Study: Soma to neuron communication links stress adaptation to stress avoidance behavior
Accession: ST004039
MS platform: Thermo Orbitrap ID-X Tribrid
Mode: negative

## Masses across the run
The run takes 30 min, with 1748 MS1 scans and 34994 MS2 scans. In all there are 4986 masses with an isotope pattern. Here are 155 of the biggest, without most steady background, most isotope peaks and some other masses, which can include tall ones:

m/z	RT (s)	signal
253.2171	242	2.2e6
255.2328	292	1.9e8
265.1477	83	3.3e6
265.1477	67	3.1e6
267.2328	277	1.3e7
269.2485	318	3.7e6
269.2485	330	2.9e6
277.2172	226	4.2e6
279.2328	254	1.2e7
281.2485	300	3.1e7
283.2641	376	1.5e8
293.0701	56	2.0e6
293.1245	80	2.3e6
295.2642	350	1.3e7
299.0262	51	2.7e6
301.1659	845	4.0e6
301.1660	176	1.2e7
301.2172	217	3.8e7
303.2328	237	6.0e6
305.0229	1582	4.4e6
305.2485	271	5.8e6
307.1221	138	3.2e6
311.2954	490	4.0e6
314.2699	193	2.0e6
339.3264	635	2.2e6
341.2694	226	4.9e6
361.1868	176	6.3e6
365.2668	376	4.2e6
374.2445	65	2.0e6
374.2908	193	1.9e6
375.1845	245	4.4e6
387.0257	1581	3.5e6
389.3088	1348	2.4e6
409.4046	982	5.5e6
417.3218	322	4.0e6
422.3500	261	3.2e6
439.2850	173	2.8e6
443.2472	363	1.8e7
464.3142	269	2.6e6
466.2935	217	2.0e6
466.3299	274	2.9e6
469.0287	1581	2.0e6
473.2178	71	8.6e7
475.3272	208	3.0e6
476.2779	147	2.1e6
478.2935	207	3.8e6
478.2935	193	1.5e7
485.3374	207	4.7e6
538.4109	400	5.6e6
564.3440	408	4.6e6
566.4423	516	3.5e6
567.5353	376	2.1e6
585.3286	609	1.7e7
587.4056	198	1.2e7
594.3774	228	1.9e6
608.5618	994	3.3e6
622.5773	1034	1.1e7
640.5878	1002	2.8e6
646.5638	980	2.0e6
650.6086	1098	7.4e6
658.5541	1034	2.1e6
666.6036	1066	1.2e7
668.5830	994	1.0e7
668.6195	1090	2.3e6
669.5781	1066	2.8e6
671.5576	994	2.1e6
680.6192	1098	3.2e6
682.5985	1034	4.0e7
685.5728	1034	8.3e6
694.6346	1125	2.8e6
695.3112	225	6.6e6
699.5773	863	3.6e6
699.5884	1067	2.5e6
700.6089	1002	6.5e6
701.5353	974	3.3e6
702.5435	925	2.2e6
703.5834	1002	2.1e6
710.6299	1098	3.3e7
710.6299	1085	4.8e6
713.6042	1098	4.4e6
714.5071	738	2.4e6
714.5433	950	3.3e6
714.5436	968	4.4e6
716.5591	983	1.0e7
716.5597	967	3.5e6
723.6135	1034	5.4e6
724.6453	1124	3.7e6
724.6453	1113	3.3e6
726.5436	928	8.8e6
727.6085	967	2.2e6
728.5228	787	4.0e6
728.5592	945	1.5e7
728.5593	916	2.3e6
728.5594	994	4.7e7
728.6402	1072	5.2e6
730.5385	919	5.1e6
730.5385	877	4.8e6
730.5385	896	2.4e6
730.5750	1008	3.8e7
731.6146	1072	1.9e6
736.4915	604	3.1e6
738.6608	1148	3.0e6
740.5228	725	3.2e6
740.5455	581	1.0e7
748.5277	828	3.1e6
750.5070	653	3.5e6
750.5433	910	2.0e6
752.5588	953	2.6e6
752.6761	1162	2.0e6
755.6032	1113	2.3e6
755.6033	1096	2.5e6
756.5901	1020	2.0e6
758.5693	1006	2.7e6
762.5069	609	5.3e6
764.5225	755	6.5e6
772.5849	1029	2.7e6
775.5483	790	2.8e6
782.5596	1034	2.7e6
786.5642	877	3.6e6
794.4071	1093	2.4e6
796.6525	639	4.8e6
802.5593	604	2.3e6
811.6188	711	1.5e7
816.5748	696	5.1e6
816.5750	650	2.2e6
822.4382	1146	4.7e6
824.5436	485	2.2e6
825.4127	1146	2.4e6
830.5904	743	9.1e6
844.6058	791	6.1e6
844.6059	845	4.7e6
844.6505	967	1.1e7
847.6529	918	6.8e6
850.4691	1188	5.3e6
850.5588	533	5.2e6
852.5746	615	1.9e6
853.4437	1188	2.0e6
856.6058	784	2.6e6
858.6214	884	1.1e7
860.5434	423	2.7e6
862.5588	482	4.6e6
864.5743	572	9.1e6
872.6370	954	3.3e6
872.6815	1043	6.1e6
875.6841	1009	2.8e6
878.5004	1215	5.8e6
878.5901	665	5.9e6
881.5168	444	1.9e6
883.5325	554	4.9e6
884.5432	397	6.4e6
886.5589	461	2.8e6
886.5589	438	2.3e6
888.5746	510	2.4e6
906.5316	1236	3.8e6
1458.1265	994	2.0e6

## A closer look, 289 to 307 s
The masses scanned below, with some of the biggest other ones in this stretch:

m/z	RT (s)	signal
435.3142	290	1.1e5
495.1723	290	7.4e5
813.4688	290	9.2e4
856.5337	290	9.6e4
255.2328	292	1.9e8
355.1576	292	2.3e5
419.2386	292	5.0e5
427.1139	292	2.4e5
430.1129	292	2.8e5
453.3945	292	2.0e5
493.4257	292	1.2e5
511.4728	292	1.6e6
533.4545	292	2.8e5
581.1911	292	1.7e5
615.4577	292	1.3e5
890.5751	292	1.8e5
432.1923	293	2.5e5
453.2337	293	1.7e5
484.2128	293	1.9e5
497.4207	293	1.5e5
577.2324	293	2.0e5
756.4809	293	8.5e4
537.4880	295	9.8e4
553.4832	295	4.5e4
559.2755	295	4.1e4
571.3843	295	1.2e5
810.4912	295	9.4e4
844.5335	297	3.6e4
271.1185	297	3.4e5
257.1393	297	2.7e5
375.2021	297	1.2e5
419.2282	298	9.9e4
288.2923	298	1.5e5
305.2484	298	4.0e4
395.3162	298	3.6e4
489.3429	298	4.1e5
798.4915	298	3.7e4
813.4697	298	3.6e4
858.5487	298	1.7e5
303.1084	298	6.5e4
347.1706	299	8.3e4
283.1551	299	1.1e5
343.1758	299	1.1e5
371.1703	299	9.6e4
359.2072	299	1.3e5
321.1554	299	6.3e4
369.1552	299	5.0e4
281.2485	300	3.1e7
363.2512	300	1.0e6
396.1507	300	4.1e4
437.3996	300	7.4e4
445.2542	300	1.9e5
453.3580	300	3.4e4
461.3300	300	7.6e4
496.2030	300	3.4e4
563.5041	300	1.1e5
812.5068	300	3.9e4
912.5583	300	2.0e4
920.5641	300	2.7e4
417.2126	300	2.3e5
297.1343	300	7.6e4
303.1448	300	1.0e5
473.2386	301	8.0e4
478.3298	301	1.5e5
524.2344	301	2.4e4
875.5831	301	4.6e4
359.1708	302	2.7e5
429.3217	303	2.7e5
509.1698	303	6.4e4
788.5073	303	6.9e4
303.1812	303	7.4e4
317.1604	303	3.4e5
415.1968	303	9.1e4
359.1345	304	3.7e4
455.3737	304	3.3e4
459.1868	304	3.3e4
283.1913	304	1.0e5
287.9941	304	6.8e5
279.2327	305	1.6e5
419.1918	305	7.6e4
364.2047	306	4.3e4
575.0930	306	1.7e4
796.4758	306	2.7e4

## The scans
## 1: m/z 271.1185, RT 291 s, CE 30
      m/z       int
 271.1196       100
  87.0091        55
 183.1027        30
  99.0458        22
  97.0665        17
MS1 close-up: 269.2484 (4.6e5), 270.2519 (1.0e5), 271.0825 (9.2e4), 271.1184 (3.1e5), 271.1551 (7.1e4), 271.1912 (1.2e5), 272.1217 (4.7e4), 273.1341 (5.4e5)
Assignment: Ion formula C13H19O6-; adduct and structure open. Confidence 0.98.
Peak assignments:
- 271.1196 C13H19O6- (precursor)
- 183.1027 C10H15O3- (C3H4O3 lost)
- 99.0458 C5H7O2- (C8H12O4 lost)
- 97.0665 C6H9O- (C7H10O5 lost)
- 87.0091 C3H3O3- (C10H16O3 lost)

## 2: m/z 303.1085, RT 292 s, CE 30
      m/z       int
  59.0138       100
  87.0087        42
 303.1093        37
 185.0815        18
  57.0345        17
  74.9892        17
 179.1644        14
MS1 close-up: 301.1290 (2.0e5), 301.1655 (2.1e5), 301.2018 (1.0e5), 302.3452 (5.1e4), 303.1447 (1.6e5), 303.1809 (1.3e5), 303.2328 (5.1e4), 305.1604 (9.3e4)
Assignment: Ion formula C13H19O8-; adduct and structure open. Confidence 0.93.
Peak assignments:
- 303.1093 C13H19O8- (precursor)
- 185.0815 C9H13O4- (C4H6O4 lost)
- 87.0087 C3H3O3-
- 59.0138 C2H3O2-
- 57.0345 C3H5O-

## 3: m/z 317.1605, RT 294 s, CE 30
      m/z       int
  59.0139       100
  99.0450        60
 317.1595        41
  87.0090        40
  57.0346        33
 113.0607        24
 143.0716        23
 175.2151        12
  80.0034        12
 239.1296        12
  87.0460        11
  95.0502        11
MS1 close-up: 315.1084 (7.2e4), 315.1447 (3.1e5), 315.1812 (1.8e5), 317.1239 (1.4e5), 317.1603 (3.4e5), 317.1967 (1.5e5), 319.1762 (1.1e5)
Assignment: Ion formula C15H25O7-; adduct and structure open. Confidence 0.92.
Peak assignments:
- 317.1595 C15H25O7- (precursor)
- 239.1296 C13H19O4- (C2H6O3 lost)
- 143.0716 C7H11O3- (C8H14O4 lost)
- 113.0607 C6H9O2-
- 99.0450 C5H7O2-
- 95.0502 C6H7O-
- 87.0460 C4H7O2-
- 87.0090 C3H3O3-
- 59.0139 C2H3O2-
- 57.0346 C3H5O-

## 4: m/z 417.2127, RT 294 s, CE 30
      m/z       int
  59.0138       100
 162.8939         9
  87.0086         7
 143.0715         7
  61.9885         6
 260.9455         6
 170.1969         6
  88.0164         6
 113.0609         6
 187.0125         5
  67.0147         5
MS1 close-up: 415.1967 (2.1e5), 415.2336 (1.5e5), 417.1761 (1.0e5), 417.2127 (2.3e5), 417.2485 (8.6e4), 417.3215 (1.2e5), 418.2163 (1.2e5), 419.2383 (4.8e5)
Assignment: Ion formula C20H33O9-; adduct and structure open. Confidence 0.97.
Peak assignments:
- 143.0715 C7H11O3-
- 113.0609 C6H9O2-
- 87.0086 C3H3O3-
- 59.0138 C2H3O2-

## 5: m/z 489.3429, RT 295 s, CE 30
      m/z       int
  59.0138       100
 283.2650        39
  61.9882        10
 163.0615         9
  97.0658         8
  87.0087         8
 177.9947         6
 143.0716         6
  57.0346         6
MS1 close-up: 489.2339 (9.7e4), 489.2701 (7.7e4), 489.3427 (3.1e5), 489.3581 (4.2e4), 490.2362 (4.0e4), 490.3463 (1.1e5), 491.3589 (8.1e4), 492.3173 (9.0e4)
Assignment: Best ion formula, uncertain: C26H49O8-. Another ion of the same compound would help confirm this. Confidence 0.84.
Peak assignments:
- 283.2650 C18H35O2-
- 163.0615 C6H11O5-
- 143.0716 C7H11O3-
- 97.0658 C6H9O-
- 87.0087 C3H3O3-
- 59.0138 C2H3O2-
- 57.0346 C3H5O-

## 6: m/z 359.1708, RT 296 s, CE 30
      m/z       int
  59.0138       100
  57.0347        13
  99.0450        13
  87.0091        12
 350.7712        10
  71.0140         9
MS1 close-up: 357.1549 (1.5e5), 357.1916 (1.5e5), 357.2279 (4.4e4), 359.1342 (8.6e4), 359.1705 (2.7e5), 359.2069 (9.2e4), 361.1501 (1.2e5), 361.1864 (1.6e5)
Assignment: Ion formula C17H27O8-; adduct and structure open. Confidence 0.99.
Peak assignments:
- 99.0450 C5H7O2-
- 87.0091 C3H3O3-
- 71.0140 C3H3O2-
- 59.0138 C2H3O2-
- 57.0347 C3H5O-

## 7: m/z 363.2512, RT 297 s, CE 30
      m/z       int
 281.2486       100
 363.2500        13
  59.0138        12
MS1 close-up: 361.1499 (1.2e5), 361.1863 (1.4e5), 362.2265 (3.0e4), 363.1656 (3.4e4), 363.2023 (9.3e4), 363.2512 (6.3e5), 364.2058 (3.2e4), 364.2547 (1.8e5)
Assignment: Ion formula C20H36NaO4-; adduct and structure open. Another ion of the same compound would help confirm this. Confidence 0.94.
Peak assignments:
- 363.2500 C20H36NaO4- (precursor)
- 281.2486 C18H33O2- (C2H3NaO2 lost)
- 59.0138 C2H3O2-

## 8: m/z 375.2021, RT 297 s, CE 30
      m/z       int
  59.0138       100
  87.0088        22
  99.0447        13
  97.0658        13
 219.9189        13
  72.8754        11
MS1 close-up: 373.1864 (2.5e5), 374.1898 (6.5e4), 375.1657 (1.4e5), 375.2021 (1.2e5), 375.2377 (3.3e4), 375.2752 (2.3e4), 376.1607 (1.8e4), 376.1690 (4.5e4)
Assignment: Ion formula C18H31O8-; adduct and structure open. Confidence 0.96.
Peak assignments:
- 99.0447 C5H7O2-
- 97.0658 C6H9O-
- 87.0088 C3H3O3-
- 59.0138 C2H3O2-

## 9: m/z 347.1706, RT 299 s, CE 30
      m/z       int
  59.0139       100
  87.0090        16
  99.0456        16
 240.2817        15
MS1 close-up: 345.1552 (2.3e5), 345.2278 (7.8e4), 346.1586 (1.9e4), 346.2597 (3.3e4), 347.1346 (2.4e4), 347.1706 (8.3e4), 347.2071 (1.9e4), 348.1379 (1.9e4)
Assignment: Ion formula C16H27O8-; adduct and structure open. Confidence 0.99.
Peak assignments:
- 99.0456 C5H7O2-
- 87.0090 C3H3O3-
- 59.0139 C2H3O2-

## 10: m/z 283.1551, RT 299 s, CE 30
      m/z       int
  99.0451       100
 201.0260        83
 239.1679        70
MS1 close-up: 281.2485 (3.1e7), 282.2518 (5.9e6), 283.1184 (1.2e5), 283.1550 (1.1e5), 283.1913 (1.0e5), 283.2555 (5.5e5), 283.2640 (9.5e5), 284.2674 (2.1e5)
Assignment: Best ion formula, uncertain: C15H23O5-. This scan alone may not settle the call. The spectrum may be mixed.

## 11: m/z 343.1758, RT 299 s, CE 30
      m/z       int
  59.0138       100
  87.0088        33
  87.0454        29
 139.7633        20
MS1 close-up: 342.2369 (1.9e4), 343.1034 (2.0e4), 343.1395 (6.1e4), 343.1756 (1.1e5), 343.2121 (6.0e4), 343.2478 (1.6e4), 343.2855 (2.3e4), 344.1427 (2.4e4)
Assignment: Ion formula C17H27O7-; adduct and structure open. Confidence 0.99. The spectrum may be mixed.
Peak assignments:
- 87.0454 C4H7O2-
- 87.0088 C3H3O3-
- 59.0138 C2H3O2-

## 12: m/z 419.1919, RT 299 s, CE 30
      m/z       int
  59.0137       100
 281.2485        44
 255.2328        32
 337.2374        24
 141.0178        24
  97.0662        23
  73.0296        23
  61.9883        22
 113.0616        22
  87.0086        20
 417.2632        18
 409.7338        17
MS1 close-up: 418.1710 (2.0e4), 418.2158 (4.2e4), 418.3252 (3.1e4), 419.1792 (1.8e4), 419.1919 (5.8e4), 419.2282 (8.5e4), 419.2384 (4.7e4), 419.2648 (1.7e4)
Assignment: Ion formula C19H31O10-; adduct and structure open. This scan alone may not settle the call. Confidence 0.95. The spectrum may be mixed.
Peak assignments:
- 113.0616 C6H9O2-
- 97.0662 C6H9O-
- 87.0086 C3H3O3-
- 73.0296 C3H5O2-
- 59.0137 C2H3O2-

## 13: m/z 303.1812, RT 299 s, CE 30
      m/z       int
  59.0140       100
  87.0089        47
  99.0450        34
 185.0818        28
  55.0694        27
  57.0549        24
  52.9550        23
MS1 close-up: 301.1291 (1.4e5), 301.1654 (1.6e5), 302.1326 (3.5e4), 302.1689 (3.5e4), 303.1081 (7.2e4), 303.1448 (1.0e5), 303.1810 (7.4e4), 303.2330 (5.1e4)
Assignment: Best ion formula, uncertain: C15H27O6-. Confidence 0.88. The spectrum may be mixed.
Peak assignments:
- 185.0818 C9H13O4- (C6H14O2 lost)
- 99.0450 C5H7O2-
- 87.0089 C3H3O3-
- 59.0140 C2H3O2-

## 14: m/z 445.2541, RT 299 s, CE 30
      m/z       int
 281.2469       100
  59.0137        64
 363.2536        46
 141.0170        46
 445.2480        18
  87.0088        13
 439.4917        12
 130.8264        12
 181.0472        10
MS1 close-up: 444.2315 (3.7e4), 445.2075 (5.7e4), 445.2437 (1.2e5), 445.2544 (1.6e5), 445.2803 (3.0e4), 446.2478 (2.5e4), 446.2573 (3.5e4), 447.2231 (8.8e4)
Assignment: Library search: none. No formula scored well. The spectrum may be mixed.

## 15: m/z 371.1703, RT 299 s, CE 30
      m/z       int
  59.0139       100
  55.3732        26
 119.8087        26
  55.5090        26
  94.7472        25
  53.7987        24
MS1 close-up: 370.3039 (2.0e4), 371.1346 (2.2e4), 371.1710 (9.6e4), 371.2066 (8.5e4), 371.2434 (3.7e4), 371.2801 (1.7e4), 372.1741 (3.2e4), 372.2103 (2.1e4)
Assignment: Ion formula C18H27O8-; adduct and structure open. This scan alone may not settle the call. The spectrum may be mixed.

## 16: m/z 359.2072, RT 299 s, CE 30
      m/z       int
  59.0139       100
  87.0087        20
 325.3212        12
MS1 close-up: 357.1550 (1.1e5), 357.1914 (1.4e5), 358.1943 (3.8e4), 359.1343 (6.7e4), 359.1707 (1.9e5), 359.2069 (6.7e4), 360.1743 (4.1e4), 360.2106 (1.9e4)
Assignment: Best ion formula, uncertain: C18H31O7-. Confidence 0.90. The spectrum may be mixed.
Peak assignments:
- 87.0087 C3H3O3-
- 59.0139 C2H3O2-

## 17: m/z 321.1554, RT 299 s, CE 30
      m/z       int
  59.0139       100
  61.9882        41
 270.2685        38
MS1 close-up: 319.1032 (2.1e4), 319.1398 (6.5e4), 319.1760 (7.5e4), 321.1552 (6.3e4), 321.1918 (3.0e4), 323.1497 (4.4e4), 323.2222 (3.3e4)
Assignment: Best ion formula, uncertain: C14H25O8-. This scan alone may not settle the call. Confidence 0.89.
Peak assignments:
- 59.0139 C2H3O2-

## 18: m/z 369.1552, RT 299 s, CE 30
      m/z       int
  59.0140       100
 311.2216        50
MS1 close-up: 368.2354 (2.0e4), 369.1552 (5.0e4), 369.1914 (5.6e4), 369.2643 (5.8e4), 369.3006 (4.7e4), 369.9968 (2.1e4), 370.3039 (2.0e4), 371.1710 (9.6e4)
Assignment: Best ion formula, uncertain: C18H25O8-. Another ion of the same compound would help confirm this. Confidence 0.85. The spectrum may be mixed.
Peak assignments:
- 59.0140 C2H3O2-

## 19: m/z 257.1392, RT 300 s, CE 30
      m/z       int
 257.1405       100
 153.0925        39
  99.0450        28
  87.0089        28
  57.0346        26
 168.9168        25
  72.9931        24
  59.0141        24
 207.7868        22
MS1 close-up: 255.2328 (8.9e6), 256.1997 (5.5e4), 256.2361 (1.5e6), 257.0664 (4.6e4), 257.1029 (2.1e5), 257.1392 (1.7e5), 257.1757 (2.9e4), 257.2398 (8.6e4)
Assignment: Best ion formula, uncertain: C13H21O5-. Confidence 0.83. The spectrum may be mixed.
Ranked candidates for C13H22O5 [M-H]-:
- 3,7-dihydroxy-4,8-dimethyl-5-oxoundec-10-enoic acid, C=CCC(C)C(O)CC(=O)C(C)C(O)CC(=O)O 39%
- Phomolide H, CCCC1CC(O)C(O)C=CC(OC)CC(=O)O1 7%
- CC1(C)OC2CCC3(O)CC(OC3CCO)C2O1 3%
- none of these 51%
Peak assignments:
- 257.1405 C13H21O5- (precursor)
- 153.0925 C9H13O2- (C4H8O3 lost)
- 99.0450 C5H7O2- (C8H14O3 lost)
- 87.0089 C3H3O3- (C10H18O2 lost)
- 72.9931 C2HO3- (C11H20O2 lost)
- 59.0141 C2H3O2- (C11H18O3 lost)
- 57.0346 C3H5O-

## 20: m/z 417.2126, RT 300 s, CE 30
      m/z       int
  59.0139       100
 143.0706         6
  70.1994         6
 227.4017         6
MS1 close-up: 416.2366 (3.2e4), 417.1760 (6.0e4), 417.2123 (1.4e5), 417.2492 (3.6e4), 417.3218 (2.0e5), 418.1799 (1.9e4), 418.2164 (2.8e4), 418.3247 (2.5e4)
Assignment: Ion formula C20H33O9-; adduct and structure open. This scan alone may not settle the call. Confidence 0.94. The spectrum may be mixed.
Peak assignments:
- 143.0706 C7H11O3-
- 59.0139 C2H3O2-

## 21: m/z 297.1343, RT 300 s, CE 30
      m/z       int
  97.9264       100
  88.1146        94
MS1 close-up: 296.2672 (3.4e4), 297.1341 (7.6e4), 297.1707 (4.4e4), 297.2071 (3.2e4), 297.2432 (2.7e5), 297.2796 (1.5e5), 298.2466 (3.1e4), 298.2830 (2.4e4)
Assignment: Best ion formula, uncertain: C15H21O6-. This scan alone may not settle the call. The spectrum may be mixed.

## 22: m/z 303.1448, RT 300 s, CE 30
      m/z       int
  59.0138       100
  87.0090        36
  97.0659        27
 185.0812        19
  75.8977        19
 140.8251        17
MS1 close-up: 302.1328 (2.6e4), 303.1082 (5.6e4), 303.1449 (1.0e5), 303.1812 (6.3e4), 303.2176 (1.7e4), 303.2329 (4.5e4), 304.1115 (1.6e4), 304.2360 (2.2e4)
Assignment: Best ion formula, uncertain: C14H23O7-. Confidence 0.81. The spectrum may be mixed.
Peak assignments:
- 185.0812 C9H13O4- (C5H10O3 lost)
- 97.0659 C6H9O-
- 87.0090 C3H3O3-
- 59.0138 C2H3O2-

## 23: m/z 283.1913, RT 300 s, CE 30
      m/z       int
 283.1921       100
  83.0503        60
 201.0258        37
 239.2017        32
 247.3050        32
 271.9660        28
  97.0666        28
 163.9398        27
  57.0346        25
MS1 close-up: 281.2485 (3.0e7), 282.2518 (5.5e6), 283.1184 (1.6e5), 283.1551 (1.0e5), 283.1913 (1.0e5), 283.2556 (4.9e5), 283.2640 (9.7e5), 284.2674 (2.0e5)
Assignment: Best ion formula, uncertain: C16H27O4-. Confidence 0.90. The spectrum may be mixed.
Peak assignments:
- 283.1921 C16H27O4- (precursor)
- 239.2017 C15H27O2- (CO2 lost)
- 97.0666 C6H9O- (C10H18O3 lost)
- 83.0503 C5H7O-
- 57.0346 C3H5O-

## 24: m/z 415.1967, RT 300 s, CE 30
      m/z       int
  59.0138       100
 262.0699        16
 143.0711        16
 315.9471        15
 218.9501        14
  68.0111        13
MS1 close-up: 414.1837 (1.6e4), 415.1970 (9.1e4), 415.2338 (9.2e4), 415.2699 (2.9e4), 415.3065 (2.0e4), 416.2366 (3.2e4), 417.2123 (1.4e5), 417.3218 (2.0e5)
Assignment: Ion formula C20H31O9-; adduct and structure open. This scan alone may not settle the call. Confidence 0.92. The spectrum may be mixed.
Peak assignments:
- 262.0699 C10H14O8-•
- 143.0711 C7H11O3-
- 59.0138 C2H3O2-

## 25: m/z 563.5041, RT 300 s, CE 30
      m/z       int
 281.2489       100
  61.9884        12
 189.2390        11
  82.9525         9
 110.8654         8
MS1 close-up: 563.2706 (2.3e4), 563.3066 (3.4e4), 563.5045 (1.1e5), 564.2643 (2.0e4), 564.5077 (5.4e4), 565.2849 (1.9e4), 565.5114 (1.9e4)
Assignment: Ion formula C36H67O4-; adduct and structure open. Confidence 0.92.
Peak assignments:
- 281.2489 C18H33O2-

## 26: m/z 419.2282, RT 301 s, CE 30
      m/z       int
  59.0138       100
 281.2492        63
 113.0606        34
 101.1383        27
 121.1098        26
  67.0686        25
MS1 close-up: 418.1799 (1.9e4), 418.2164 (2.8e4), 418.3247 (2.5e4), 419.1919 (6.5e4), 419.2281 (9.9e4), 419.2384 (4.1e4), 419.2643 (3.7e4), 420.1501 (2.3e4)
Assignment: Ion formula C20H35O9-; adduct and structure open. This scan alone may not settle the call. Confidence 0.92. The spectrum may be mixed.
Peak assignments:
- 113.0606 C6H9O2-
- 59.0138 C2H3O2-

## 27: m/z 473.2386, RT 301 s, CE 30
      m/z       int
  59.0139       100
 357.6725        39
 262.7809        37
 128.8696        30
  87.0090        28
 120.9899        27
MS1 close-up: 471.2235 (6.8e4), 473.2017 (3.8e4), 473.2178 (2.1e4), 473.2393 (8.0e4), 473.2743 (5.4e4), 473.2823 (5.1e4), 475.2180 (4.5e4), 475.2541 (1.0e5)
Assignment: Best ion formula, uncertain: C23H37O10-. This scan alone may not settle the call. The spectrum may be mixed.

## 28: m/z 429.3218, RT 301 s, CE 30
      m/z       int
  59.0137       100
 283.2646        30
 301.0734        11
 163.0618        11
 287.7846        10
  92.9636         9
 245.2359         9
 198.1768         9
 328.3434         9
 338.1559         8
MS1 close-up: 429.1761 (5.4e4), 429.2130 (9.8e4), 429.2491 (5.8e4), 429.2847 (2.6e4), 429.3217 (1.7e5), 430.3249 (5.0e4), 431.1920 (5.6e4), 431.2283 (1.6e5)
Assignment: Ion formula C24H45O6-; adduct and structure open. Confidence 0.95.
Peak assignments:
- 283.2646 C18H35O2- (C6H10O4 lost)
- 163.0618 C6H11O5-
- 59.0137 C2H3O2-

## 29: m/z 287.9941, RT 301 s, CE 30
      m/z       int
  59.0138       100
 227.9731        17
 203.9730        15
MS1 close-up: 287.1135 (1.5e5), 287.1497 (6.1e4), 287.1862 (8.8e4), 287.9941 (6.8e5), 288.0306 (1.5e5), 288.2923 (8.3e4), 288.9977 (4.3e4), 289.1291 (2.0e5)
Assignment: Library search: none. Formula candidates: C8H8N3O5P2-, score 0.66; C6H11NO8PS-, score 0.27. If right, neutral C8H9N3O5P2, [M-H]-. If C8H8N3O5P2-: peaks explained: 227.9731 C6H4N3O3P2-, 203.9730 C4H4N3O3P2-, 59.0138 C2H3O2-. Losses from the precursor: C2H4O2 to 227.9731.

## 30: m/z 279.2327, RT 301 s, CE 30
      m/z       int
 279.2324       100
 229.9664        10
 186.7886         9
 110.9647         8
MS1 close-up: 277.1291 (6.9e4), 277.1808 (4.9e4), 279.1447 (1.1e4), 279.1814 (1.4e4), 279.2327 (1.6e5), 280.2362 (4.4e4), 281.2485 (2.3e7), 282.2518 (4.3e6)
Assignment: Best ion formula, uncertain: C18H31O2-. This scan alone may not settle the call.

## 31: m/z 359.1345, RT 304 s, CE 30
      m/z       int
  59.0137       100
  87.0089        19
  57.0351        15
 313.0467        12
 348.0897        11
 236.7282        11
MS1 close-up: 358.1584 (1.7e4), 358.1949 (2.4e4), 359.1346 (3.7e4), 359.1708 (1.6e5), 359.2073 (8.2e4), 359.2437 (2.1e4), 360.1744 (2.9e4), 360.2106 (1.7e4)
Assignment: Ion formula C16H23O9-; adduct and structure open. Confidence 0.99.
Peak assignments:
- 87.0089 C3H3O3-
- 59.0137 C2H3O2-
- 57.0351 C3H5O-

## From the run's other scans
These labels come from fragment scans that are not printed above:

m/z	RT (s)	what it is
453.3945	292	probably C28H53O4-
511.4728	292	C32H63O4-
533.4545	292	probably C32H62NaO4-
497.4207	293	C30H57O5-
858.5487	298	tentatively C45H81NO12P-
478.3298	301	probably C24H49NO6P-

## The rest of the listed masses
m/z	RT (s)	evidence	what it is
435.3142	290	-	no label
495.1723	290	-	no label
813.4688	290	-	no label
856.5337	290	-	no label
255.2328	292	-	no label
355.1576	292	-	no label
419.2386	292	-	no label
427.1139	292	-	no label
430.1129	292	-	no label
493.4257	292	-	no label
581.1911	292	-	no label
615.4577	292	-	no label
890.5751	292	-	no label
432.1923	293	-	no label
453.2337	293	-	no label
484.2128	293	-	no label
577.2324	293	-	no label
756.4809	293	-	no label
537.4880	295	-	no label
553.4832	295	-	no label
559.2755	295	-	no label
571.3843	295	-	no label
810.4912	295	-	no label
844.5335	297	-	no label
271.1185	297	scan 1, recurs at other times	C13H19O6- (perhaps background, or a peak's tail)
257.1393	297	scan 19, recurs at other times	tentatively C13H21O5- (the spectrum may be mixed) (perhaps background, or a peak's tail)
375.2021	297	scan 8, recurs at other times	C18H31O8- (perhaps background, or a peak's tail)
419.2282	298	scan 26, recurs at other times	probably C20H35O9- (the spectrum may be mixed) (perhaps background, or a peak's tail)
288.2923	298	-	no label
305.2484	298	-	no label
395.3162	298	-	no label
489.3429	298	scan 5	tentatively C26H49O8-
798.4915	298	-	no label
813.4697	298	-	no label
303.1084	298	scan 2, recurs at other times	C13H19O8- (perhaps background, or a peak's tail)
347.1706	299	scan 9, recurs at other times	C16H27O8- (perhaps background, or a peak's tail)
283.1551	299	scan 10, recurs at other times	tentatively C15H23O5- (the spectrum may be mixed) (perhaps background, or a peak's tail)
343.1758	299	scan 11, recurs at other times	C17H27O7- (the spectrum may be mixed) (perhaps background, or a peak's tail)
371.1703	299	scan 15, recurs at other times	probably C18H27O8- (the spectrum may be mixed) (perhaps background, or a peak's tail)
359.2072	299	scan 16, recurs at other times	tentatively C18H31O7- (the spectrum may be mixed) (perhaps background, or a peak's tail)
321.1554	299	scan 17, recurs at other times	tentatively C14H25O8- (perhaps background, or a peak's tail)
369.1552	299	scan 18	tentatively C18H25O8- (the spectrum may be mixed)
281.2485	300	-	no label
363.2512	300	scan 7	probably C20H36NaO4-
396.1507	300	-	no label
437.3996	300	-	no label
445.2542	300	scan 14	no label
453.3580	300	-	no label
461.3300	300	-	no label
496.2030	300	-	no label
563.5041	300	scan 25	C36H67O4-
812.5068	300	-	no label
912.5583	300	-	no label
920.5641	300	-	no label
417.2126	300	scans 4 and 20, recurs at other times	C20H33O9- (perhaps background, or a peak's tail)
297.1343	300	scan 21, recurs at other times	tentatively C15H21O6- (the spectrum may be mixed) (perhaps background, or a peak's tail)
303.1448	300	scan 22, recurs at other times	tentatively C14H23O7- (the spectrum may be mixed) (perhaps background, or a peak's tail)
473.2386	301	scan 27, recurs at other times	tentatively C23H37O10- (the spectrum may be mixed) (perhaps background, or a peak's tail)
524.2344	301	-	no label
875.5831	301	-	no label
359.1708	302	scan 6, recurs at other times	C17H27O8- (perhaps background, or a peak's tail)
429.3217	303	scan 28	C24H45O6-
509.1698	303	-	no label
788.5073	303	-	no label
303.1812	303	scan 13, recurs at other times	tentatively C15H27O6- (the spectrum may be mixed) (perhaps background, or a peak's tail)
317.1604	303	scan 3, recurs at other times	C15H25O7- (perhaps background, or a peak's tail)
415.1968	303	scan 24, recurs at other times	probably C20H31O9- (the spectrum may be mixed) (perhaps background, or a peak's tail)
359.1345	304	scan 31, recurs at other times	C16H23O9- (perhaps background, or a peak's tail)
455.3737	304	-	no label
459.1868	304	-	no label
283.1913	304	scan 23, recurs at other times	tentatively C16H27O4- (the spectrum may be mixed) (perhaps background, or a peak's tail)
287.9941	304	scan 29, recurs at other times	no label (perhaps background, or a peak's tail)
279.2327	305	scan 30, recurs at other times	tentatively C18H31O2- (perhaps background, or a peak's tail)
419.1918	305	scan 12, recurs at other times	probably C19H31O10- (the spectrum may be mixed) (perhaps background, or a peak's tail)
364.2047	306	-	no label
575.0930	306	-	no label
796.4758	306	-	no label